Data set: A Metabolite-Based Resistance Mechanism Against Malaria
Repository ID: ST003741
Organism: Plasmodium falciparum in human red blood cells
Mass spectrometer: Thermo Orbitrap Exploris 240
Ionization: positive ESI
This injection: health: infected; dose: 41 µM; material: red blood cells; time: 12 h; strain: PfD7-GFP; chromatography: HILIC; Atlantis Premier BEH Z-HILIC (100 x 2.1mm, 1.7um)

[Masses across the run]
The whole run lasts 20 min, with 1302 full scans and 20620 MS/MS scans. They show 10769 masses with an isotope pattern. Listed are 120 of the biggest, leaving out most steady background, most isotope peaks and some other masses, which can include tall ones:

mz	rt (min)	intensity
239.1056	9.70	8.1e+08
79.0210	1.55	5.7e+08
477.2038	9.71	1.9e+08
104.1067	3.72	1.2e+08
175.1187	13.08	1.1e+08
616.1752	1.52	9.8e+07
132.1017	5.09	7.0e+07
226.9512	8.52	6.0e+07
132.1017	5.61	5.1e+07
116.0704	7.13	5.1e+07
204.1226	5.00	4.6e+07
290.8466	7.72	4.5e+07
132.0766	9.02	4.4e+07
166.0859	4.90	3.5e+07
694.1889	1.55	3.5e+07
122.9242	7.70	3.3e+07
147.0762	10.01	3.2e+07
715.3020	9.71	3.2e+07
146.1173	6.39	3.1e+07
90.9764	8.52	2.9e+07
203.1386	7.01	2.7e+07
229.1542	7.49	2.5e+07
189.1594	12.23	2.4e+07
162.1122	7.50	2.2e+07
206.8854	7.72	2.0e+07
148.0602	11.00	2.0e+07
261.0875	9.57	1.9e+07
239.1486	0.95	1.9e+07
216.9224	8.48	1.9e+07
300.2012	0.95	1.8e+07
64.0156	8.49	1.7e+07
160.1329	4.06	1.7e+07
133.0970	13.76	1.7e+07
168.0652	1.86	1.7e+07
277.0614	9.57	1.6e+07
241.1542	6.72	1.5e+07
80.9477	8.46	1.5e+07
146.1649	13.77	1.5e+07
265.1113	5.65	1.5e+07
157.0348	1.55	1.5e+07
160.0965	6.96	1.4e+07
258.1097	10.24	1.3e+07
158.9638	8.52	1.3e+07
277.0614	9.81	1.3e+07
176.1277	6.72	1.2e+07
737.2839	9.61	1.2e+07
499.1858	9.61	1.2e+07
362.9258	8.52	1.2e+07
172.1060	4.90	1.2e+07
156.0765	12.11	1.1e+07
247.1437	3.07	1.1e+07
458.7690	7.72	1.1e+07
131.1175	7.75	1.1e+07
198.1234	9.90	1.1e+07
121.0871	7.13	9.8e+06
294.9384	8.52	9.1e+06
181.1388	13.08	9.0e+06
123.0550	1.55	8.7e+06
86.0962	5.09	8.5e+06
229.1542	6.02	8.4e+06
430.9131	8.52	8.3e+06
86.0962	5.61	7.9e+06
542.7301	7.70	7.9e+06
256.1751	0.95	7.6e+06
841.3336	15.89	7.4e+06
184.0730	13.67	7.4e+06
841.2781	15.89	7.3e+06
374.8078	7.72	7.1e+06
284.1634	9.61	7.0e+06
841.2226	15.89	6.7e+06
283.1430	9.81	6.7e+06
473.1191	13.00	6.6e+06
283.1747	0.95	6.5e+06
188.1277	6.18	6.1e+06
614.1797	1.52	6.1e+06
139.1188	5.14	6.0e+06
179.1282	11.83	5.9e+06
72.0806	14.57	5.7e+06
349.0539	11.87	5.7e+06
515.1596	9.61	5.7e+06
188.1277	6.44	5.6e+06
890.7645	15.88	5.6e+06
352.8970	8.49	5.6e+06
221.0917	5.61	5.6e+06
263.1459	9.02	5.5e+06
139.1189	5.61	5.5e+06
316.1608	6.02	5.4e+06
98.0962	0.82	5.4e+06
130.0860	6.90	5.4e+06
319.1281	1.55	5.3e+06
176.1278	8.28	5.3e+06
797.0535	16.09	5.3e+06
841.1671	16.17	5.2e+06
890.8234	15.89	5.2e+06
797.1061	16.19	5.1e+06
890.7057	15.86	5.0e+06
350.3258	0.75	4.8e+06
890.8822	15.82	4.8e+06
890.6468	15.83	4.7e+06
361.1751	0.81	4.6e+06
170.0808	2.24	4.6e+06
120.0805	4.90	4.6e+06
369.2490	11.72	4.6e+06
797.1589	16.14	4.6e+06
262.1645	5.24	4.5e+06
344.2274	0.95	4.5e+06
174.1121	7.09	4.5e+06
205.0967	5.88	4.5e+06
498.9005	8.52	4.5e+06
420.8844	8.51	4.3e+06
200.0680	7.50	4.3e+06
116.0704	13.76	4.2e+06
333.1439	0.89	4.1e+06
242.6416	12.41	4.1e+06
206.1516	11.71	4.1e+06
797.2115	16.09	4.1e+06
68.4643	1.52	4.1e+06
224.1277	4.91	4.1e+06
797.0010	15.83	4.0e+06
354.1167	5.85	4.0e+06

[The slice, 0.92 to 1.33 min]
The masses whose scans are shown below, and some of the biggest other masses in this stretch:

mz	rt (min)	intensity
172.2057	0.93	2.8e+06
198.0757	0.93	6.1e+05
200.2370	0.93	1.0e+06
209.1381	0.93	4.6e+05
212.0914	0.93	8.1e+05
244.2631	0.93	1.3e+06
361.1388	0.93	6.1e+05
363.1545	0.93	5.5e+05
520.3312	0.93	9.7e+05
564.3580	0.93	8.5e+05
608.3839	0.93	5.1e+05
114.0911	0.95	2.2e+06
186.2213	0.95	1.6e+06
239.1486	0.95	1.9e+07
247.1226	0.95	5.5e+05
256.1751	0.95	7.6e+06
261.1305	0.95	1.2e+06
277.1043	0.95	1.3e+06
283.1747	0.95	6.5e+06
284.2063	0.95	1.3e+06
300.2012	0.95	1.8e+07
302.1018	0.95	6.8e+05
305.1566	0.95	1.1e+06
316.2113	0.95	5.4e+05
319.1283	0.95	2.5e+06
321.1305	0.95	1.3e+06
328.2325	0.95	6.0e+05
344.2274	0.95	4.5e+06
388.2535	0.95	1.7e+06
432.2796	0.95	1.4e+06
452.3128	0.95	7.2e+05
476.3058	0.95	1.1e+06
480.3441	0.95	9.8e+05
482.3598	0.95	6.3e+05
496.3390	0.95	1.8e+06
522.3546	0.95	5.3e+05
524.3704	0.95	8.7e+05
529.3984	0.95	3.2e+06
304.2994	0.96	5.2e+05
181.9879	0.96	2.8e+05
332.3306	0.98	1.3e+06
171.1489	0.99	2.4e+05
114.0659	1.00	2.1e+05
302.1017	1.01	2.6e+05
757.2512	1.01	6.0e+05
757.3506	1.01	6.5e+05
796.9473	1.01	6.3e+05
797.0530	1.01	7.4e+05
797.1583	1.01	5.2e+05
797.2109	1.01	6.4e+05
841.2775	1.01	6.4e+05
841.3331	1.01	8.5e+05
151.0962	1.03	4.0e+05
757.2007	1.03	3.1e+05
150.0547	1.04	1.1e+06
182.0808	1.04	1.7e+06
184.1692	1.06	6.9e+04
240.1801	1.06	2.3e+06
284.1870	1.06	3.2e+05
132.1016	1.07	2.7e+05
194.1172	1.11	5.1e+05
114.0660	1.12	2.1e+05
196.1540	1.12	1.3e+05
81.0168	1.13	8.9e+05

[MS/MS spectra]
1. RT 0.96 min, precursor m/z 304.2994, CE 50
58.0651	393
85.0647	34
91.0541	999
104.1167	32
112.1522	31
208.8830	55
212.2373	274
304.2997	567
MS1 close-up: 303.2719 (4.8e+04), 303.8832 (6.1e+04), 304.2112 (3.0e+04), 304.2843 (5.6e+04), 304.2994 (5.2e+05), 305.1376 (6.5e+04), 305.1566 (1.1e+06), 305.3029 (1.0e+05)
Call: Ion formula C21H38N+; adduct and structure open. (p = 1.00).
Fragment ions: m/z 304.2997 precursor; m/z 212.2373 C14H30N+; m/z 91.0541 C7H7+; m/z 58.0651 C3H8N+

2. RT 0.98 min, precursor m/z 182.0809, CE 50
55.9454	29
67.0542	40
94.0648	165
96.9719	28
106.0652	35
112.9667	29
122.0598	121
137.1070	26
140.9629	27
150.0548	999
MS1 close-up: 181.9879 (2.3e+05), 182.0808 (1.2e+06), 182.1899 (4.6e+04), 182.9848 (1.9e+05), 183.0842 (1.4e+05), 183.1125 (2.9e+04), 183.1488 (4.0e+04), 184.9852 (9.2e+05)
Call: Ion formula C9H12NO3+; adduct and structure open. (p = 1.00).
Fragment ions: m/z 150.0548 C8H8NO2+; m/z 122.0598 C7H8NO+; m/z 94.0648 C6H8N+; m/z 67.0542 C5H7+

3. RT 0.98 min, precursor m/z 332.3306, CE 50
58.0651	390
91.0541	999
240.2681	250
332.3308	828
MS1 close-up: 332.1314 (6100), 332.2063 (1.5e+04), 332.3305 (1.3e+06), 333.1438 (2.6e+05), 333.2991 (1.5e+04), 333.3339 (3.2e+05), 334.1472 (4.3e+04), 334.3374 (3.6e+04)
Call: Ion formula C23H42N+; adduct and structure open. (p = 1.00).
Fragment ions: m/z 332.3308 precursor; m/z 240.2681 C16H34N+; m/z 91.0541 C7H7+; m/z 58.0651 C3H8N+

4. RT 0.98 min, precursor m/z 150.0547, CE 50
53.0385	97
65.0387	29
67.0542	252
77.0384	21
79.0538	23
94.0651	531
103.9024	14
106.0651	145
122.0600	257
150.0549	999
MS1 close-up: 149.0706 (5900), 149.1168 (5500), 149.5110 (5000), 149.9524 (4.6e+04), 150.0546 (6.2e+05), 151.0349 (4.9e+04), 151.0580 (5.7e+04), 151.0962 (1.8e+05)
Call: Appears at about the same time as scan 2, which has this ion among its fragments, so it may be a piece broken off in the ion source. Without that clue: Ion formula C8H8NO2+; adduct and structure open. (p = 1.00). Likely class: Pyridines and derivatives.
Fragment ions: m/z 150.0549 precursor; m/z 122.0600 C7H8NO+; m/z 106.0651 C7H8N+; m/z 94.0651 C6H8N+; m/z 79.0538 C6H7+; m/z 67.0542 C5H7+; m/z 65.0387 C5H5+; m/z 53.0385 C4H5+

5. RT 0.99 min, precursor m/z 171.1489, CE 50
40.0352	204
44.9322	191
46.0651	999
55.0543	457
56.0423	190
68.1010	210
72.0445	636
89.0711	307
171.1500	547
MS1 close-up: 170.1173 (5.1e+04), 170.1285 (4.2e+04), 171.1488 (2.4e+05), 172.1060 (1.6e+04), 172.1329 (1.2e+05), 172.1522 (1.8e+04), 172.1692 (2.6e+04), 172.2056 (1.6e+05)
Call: Likely formula C9H18N2O ([M+H]+, ion C9H19N2O+). (p = 0.96).
Fragment ions: m/z 171.1500 precursor; m/z 89.0711 C3H9N2O+; m/z 72.0445 C3H6NO+; m/z 55.0543 C4H7+; m/z 46.0651 C2H8N+
Candidates for C9H18N2O [M+H]+, with the chance of each: 3-Cyclohexyl-1,1-dimethylurea, CN(C)C(=O)NC1CCCCC1, p=19%; something else, p=81%

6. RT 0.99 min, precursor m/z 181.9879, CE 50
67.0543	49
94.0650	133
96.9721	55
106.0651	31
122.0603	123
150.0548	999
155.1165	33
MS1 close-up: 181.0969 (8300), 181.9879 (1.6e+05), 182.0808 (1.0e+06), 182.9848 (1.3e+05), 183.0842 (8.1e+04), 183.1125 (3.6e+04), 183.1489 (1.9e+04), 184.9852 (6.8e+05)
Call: No annotation. The spectrum may be mixed.

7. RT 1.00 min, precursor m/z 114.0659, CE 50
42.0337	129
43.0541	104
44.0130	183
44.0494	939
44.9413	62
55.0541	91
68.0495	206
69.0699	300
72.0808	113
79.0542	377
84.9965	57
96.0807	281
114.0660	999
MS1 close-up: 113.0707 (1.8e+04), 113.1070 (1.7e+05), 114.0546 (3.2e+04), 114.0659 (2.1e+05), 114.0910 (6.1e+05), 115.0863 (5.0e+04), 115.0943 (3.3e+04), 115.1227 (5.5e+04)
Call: Likely formula C4H7N3O ([M+H]+, ion C4H8N3O+). (p = 0.98).
Fragment ions: m/z 114.0660 precursor; m/z 44.0494 C2H6N+; m/z 44.0130 CH2NO+; m/z 43.0541 C3H7+; m/z 42.0337 C2H4N+
Candidates for C4H7N3O [M+H]+, with the chance of each: Creatinine, CN1CC(=O)NC1=N, p=48%; something else, p=52%

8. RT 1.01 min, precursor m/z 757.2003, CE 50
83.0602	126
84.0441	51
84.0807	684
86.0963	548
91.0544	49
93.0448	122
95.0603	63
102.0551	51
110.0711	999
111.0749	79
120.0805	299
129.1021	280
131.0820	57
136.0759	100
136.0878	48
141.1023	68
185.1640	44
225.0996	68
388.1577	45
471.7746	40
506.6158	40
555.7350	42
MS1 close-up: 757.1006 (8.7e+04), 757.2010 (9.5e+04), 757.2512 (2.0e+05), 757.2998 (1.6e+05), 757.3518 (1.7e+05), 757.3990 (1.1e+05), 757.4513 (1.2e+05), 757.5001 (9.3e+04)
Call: Low-mass fragments fit 141.1023 C7H13N2O+, 136.0759 C8H10NO+, 129.1021 C6H13N2O+, 120.0805 C8H10N+, 110.0711 C5H8N3+, 102.0551 C4H8NO2+, 95.0603 C5H7N2+, 93.0448 C5H5N2+, 86.0963 C5H12N+, 84.0807 C5H10N+, 84.0441 C4H6NO+, 83.0602 C4H7N2+. The spectrum may be mixed.

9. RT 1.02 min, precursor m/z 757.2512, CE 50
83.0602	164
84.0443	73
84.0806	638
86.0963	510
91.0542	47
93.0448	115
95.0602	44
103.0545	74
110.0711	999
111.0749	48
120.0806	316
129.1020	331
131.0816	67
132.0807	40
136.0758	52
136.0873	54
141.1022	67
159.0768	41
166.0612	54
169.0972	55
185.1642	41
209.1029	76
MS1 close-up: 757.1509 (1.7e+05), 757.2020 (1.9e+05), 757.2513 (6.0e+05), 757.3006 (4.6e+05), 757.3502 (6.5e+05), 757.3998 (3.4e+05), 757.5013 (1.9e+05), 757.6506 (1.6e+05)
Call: Low-mass fragments fit 169.0972 C8H13N2O2+, 141.1022 C7H13N2O+, 136.0758 C8H10NO+, 131.0816 C5H11N2O2+, 129.1020 C6H13N2O+, 120.0806 C8H10N+, 110.0711 C5H8N3+, 103.0545 C8H7+, 93.0448 C5H5N2+, 86.0963 C5H12N+, 84.0806 C5H10N+, 84.0443 C4H6NO+, 83.0602 C4H7N2+. The spectrum may be mixed.

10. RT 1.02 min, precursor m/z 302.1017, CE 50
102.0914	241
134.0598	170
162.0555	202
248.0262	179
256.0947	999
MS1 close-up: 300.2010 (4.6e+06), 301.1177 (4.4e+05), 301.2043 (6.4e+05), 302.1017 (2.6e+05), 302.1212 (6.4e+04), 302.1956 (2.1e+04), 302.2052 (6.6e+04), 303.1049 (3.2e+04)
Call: Ion formula C16H16NO5+; adduct and structure open. This ion alone may not settle the call.

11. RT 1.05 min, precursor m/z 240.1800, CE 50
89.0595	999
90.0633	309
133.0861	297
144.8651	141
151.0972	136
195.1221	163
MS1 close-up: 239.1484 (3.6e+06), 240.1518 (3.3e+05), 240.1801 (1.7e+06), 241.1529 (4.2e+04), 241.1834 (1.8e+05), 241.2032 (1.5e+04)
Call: Tentative composition C10H26NO5+. A better scan would help confirm this. (p = 0.81).
Fragment ions: m/z 195.1221 C8H19O5+; m/z 151.0972 C6H15O4+; m/z 89.0595 C4H9O2+

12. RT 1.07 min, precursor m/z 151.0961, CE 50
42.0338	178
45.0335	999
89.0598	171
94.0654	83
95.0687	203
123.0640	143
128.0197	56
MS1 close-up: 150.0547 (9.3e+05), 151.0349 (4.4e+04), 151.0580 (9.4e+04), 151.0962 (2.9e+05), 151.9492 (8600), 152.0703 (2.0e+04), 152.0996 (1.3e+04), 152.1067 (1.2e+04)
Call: Likely Triethylene glycol, OCCOCCOCCO (C6H14O4, [M+H]+). A better scan would help confirm this. (p = 0.72).
Fragment ions: m/z 89.0598 C4H9O2+; m/z 45.0335 C2H5O+
Candidates for C6H14O4 [M+H]+, with the chance of each: Triethylene glycol, OCCOCCOCCO, p=72%; something else, p=28%

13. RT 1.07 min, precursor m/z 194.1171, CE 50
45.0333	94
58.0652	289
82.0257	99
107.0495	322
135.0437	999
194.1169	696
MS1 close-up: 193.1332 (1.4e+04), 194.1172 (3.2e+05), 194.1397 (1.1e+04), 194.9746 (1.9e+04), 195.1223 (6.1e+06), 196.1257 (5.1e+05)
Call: Precursor loses C3H9N to 135.0437. Low-mass fragments fit 107.0495 C7H7O+, 58.0652 C3H8N+, 45.0333 C2H5O+.

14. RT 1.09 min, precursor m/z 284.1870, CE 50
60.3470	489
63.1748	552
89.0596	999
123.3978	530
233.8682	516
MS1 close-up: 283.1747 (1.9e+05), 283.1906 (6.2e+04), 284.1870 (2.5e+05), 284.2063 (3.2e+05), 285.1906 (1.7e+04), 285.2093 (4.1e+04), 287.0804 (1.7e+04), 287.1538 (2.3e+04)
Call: Tentative composition C12H28NO6+. What was isolated is the M+2 isotope of that ion. The spectrum may be mixed.

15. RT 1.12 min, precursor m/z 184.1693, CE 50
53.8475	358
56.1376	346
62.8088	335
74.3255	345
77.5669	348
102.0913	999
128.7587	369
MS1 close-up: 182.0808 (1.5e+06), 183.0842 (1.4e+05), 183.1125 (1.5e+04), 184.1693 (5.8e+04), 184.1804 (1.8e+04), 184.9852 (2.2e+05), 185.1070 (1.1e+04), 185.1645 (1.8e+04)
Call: Ion formula C11H22NO+; adduct and structure open. A better scan would help confirm this. Much of the strong signal is not assigned to this ion.

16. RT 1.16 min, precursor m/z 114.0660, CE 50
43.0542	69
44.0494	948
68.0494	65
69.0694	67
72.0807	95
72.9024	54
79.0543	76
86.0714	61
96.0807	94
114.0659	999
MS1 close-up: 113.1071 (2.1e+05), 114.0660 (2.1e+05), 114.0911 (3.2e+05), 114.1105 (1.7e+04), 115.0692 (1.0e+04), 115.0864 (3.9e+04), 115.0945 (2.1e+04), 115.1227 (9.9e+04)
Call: Tentatively Creatinine, CN1CC(=O)NC1=N or a related isomer (C4H7N3O, [M+H]+). (p = 0.67) The spectrum may be mixed.
Fragment ions: m/z 114.0659 precursor; m/z 86.0714 C3H8N3+; m/z 44.0494 C2H6N+; m/z 43.0542 C3H7+
Candidates for C4H7N3O [M+H]+, with the chance of each: Creatinine, CN1CC(=O)NC1=N, p=33%; something else, p=67%

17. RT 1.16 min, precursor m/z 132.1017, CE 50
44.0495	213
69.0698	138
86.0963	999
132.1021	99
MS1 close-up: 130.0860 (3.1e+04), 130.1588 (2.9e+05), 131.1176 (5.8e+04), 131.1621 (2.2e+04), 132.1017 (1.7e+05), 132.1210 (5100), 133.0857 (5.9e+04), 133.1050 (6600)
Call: Likely Leucine, CC(C)CC(N)C(=O)O or a close isomer (C6H13NO2, [M+H]+). (p = 0.82).
Fragment ions: m/z 132.1021 precursor; m/z 86.0963 C5H12N+; m/z 69.0698 C5H9+; m/z 44.0495 C2H6N+

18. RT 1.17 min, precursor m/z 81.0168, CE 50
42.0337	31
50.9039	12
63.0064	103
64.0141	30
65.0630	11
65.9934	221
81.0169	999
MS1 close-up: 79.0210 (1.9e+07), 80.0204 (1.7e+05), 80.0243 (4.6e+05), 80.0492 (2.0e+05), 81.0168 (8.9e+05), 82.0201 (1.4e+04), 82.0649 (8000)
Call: Precursor loses H2O to 63.0064. Low-mass fragments fit 42.0337 C2H4N+.

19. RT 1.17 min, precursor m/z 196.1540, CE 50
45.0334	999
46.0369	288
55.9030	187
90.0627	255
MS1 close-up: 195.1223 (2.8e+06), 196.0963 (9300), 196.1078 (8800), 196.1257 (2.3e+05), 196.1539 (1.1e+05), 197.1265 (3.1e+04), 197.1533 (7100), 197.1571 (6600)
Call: [M+NH4]+ of C8H18O4; best candidate, uncertain: 2-[2-(2-Ethoxyethoxy)ethoxy]ethanol, CCOCCOCCOCCO. A better scan would help confirm this. (p = 0.51) The spectrum may be mixed.
Fragment ions: m/z 45.0334 C2H5O+
Candidates for C8H18O4 [M+NH4]+, with the chance of each: 2-[2-(2-Ethoxyethoxy)ethoxy]ethanol, CCOCCOCCOCCO, p=51%; something else, p=49%

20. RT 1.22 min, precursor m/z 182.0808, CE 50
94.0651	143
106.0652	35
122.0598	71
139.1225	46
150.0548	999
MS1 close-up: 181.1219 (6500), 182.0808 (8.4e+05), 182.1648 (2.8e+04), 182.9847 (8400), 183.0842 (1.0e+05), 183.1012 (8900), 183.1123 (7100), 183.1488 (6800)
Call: Likely formula C9H11NO3 ([M+H]+, ion C9H12NO3+). (p = 0.98).
Fragment ions: m/z 150.0548 C8H8NO2+; m/z 122.0598 C7H8NO+; m/z 94.0651 C6H8N+
Candidates for C9H11NO3 [M+H]+, with the chance of each: 3-hydroxy-5-(methoxymethyl)-2-methylpyridine-4-carbaldehyde, COCc1cnc(C)c(O)c1C=O, p=13%; 1-methoxy-6-methyl-1,3-dihydrofuro[3,4-c]pyridin-7-ol, COC1OCc2cnc(C)c(O)c21, p=7%; something else, p=80%

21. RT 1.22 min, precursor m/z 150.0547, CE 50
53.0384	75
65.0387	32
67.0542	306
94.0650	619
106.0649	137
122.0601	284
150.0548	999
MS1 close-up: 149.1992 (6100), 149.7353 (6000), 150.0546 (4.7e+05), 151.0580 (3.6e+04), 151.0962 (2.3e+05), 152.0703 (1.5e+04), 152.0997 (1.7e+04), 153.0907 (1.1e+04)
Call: Comes out with scan 20, which has this ion among its fragments, so it may be a piece broken off in the ion source. Going by this scan only: Ion formula C8H8NO2+; adduct and structure open. (p = 1.00). Likely class: Pyridines and derivatives.
Fragment ions: m/z 150.0548 precursor; m/z 122.0601 C7H8NO+; m/z 106.0649 C7H8N+; m/z 94.0650 C6H8N+; m/z 67.0542 C5H7+; m/z 65.0387 C5H5+; m/z 53.0384 C4H5+

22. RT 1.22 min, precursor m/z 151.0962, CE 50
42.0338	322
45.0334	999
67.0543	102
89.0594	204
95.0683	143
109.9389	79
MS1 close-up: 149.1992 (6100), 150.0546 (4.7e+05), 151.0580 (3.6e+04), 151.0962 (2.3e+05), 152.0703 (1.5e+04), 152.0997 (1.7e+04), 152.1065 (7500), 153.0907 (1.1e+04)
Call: [M+H]+ of C6H14O4; best candidate, uncertain: Triethylene glycol, OCCOCCOCCO. (p = 0.53).
Fragment ions: m/z 89.0594 C4H9O2+; m/z 67.0543 C5H7+; m/z 45.0334 C2H5O+
Candidates for C6H14O4 [M+H]+, with the chance of each: Triethylene glycol, OCCOCCOCCO, p=53%; something else, p=47%

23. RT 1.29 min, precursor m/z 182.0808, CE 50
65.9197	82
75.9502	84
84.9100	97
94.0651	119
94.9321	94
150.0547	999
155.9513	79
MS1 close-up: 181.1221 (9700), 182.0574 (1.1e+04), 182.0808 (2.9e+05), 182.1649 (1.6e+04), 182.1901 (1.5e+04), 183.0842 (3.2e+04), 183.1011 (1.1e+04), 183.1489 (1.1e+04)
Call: Ion formula C9H12NO3+; adduct and structure open. (p = 0.96).
Fragment ions: m/z 150.0547 C8H8NO2+; m/z 94.0651 C6H8N+
Candidates for C9H11NO3 [M+H]+, with the chance of each: methyl 3-amino-2-methoxybenzoate, COC(=O)c1cccc(N)c1OC, p=12%; something else, p=88%

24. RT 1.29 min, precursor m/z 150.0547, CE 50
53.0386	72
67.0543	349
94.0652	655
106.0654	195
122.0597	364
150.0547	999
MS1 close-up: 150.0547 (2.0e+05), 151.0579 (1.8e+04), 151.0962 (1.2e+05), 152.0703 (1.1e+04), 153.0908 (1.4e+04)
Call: Appears at about the same time as scan 20, whose fragments include this mass, so it may be a piece formed before the scan. Going by this scan only: Ion formula C8H8NO2+; adduct and structure open. (p = 1.00).
Fragment ions: m/z 150.0547 precursor; m/z 122.0597 C7H8NO+; m/z 106.0654 C7H8N+; m/z 94.0652 C6H8N+; m/z 67.0543 C5H7+; m/z 53.0386 C4H5+

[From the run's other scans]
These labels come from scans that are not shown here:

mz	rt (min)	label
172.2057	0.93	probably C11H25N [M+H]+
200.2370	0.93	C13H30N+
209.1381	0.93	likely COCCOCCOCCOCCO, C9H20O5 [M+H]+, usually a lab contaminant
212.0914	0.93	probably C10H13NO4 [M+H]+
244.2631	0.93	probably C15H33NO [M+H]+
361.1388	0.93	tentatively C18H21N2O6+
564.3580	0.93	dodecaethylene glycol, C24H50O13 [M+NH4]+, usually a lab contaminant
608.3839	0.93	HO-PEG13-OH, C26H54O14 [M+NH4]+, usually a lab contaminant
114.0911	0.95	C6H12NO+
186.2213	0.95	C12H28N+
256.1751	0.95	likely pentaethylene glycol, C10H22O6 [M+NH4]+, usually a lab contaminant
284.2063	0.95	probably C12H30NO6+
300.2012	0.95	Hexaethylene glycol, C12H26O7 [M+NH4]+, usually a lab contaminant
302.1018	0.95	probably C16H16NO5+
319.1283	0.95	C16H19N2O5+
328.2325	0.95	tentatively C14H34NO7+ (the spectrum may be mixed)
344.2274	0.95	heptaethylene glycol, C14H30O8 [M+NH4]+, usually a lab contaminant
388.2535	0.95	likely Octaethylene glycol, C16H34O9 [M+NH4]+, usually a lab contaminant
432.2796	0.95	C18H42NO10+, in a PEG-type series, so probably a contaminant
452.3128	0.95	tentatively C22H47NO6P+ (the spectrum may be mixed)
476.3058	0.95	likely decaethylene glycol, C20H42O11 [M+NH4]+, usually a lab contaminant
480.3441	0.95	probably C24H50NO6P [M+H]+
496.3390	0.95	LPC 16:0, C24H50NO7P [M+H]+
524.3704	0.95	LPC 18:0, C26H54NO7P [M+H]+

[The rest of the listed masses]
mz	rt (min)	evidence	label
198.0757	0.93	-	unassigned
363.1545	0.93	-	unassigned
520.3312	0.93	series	likely a PEG-type polymer or detergent, in a series 44.026 Da apart in neutral mass
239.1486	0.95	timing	probably [M+H]+ of the molecule that gives 256.1751 (likely pentaethylene glycol), usually a lab contaminant
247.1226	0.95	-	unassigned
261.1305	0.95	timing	probably [M+Na]+ of the molecule that gives 256.1751 (likely pentaethylene glycol), usually a lab contaminant
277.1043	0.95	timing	probably [M+K]+ of the molecule that gives 256.1751 (likely pentaethylene glycol), usually a lab contaminant
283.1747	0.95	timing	probably [M+H]+ of the molecule that gives 300.2012 (Hexaethylene glycol), usually a lab contaminant
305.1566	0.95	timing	probably [M+Na]+ of the molecule that gives 300.2012 (Hexaethylene glycol), usually a lab contaminant
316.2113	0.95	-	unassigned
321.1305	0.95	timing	probably [M+K]+ of the molecule that gives 300.2012 (Hexaethylene glycol), usually a lab contaminant
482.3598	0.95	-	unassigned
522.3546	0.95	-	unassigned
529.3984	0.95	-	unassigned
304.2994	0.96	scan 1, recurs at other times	C21H38N+ (perhaps background, or a peak's tail)
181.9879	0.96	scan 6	unassigned
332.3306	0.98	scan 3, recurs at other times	C23H42N+ (perhaps background, or a peak's tail)
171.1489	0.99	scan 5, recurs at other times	probably C9H18N2O [M+H]+ (perhaps background, or a peak's tail)
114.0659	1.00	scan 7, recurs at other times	probably C4H7N3O [M+H]+ (perhaps background, or a peak's tail)
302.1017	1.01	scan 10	probably C16H16NO5+
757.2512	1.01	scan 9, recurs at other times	unassigned (perhaps background, or a peak's tail)
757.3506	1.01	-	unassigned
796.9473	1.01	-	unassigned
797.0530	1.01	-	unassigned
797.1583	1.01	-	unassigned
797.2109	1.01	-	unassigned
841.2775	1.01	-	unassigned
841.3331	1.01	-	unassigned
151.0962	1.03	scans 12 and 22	likely Triethylene glycol, C6H14O4 [M+H]+, usually a lab contaminant
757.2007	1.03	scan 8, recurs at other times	unassigned (perhaps background, or a peak's tail)
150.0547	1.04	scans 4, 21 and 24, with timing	C8H8NO2+, probably an in-source fragment of the molecule that gives 182.0808 (C9H11NO3)
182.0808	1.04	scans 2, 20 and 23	probably C9H11NO3 [M+H]+
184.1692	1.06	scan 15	probably C11H22NO+ (the spectrum may be mixed)
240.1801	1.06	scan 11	tentatively C10H26NO5+
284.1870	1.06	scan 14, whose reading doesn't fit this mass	unassigned
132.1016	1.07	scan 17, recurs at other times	likely Leucine or an isomer, C6H13NO2 [M+H]+ (perhaps background, or a peak's tail)
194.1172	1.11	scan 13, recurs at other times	unassigned (perhaps background, or a peak's tail)
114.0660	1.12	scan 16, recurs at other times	tentatively Creatinine or an isomer, C4H7N3O [M+H]+ (the spectrum may be mixed) (perhaps background, or a peak's tail)
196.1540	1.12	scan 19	tentatively 2-[2-(2-Ethoxyethoxy)ethoxy]ethanol, C8H18O4 [M+NH4]+ (the spectrum may be mixed), usually a lab contaminant
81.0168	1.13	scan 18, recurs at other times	unassigned (perhaps background, or a peak's tail)

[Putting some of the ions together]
- At 0.95 min, 4 masses probably come from one molecule, Hexaethylene glycol (C12H26O7), usually a lab contaminant: 300.2012 [M+NH4]+, 283.1747 [M+H]+, 305.1566 [M+Na]+ and 321.1305 [M+K]+.
- At 0.95 min, 4 masses probably come from one molecule, likely pentaethylene glycol (C10H22O6), usually a lab contaminant: 256.1751 [M+NH4]+, 239.1486 [M+H]+, 261.1305 [M+Na]+ and 277.1043 [M+K]+.
- At 1.04 min, 2 masses probably come from one molecule, C9H11NO3: 182.0808 [M+H]+ and 150.0547 fragment.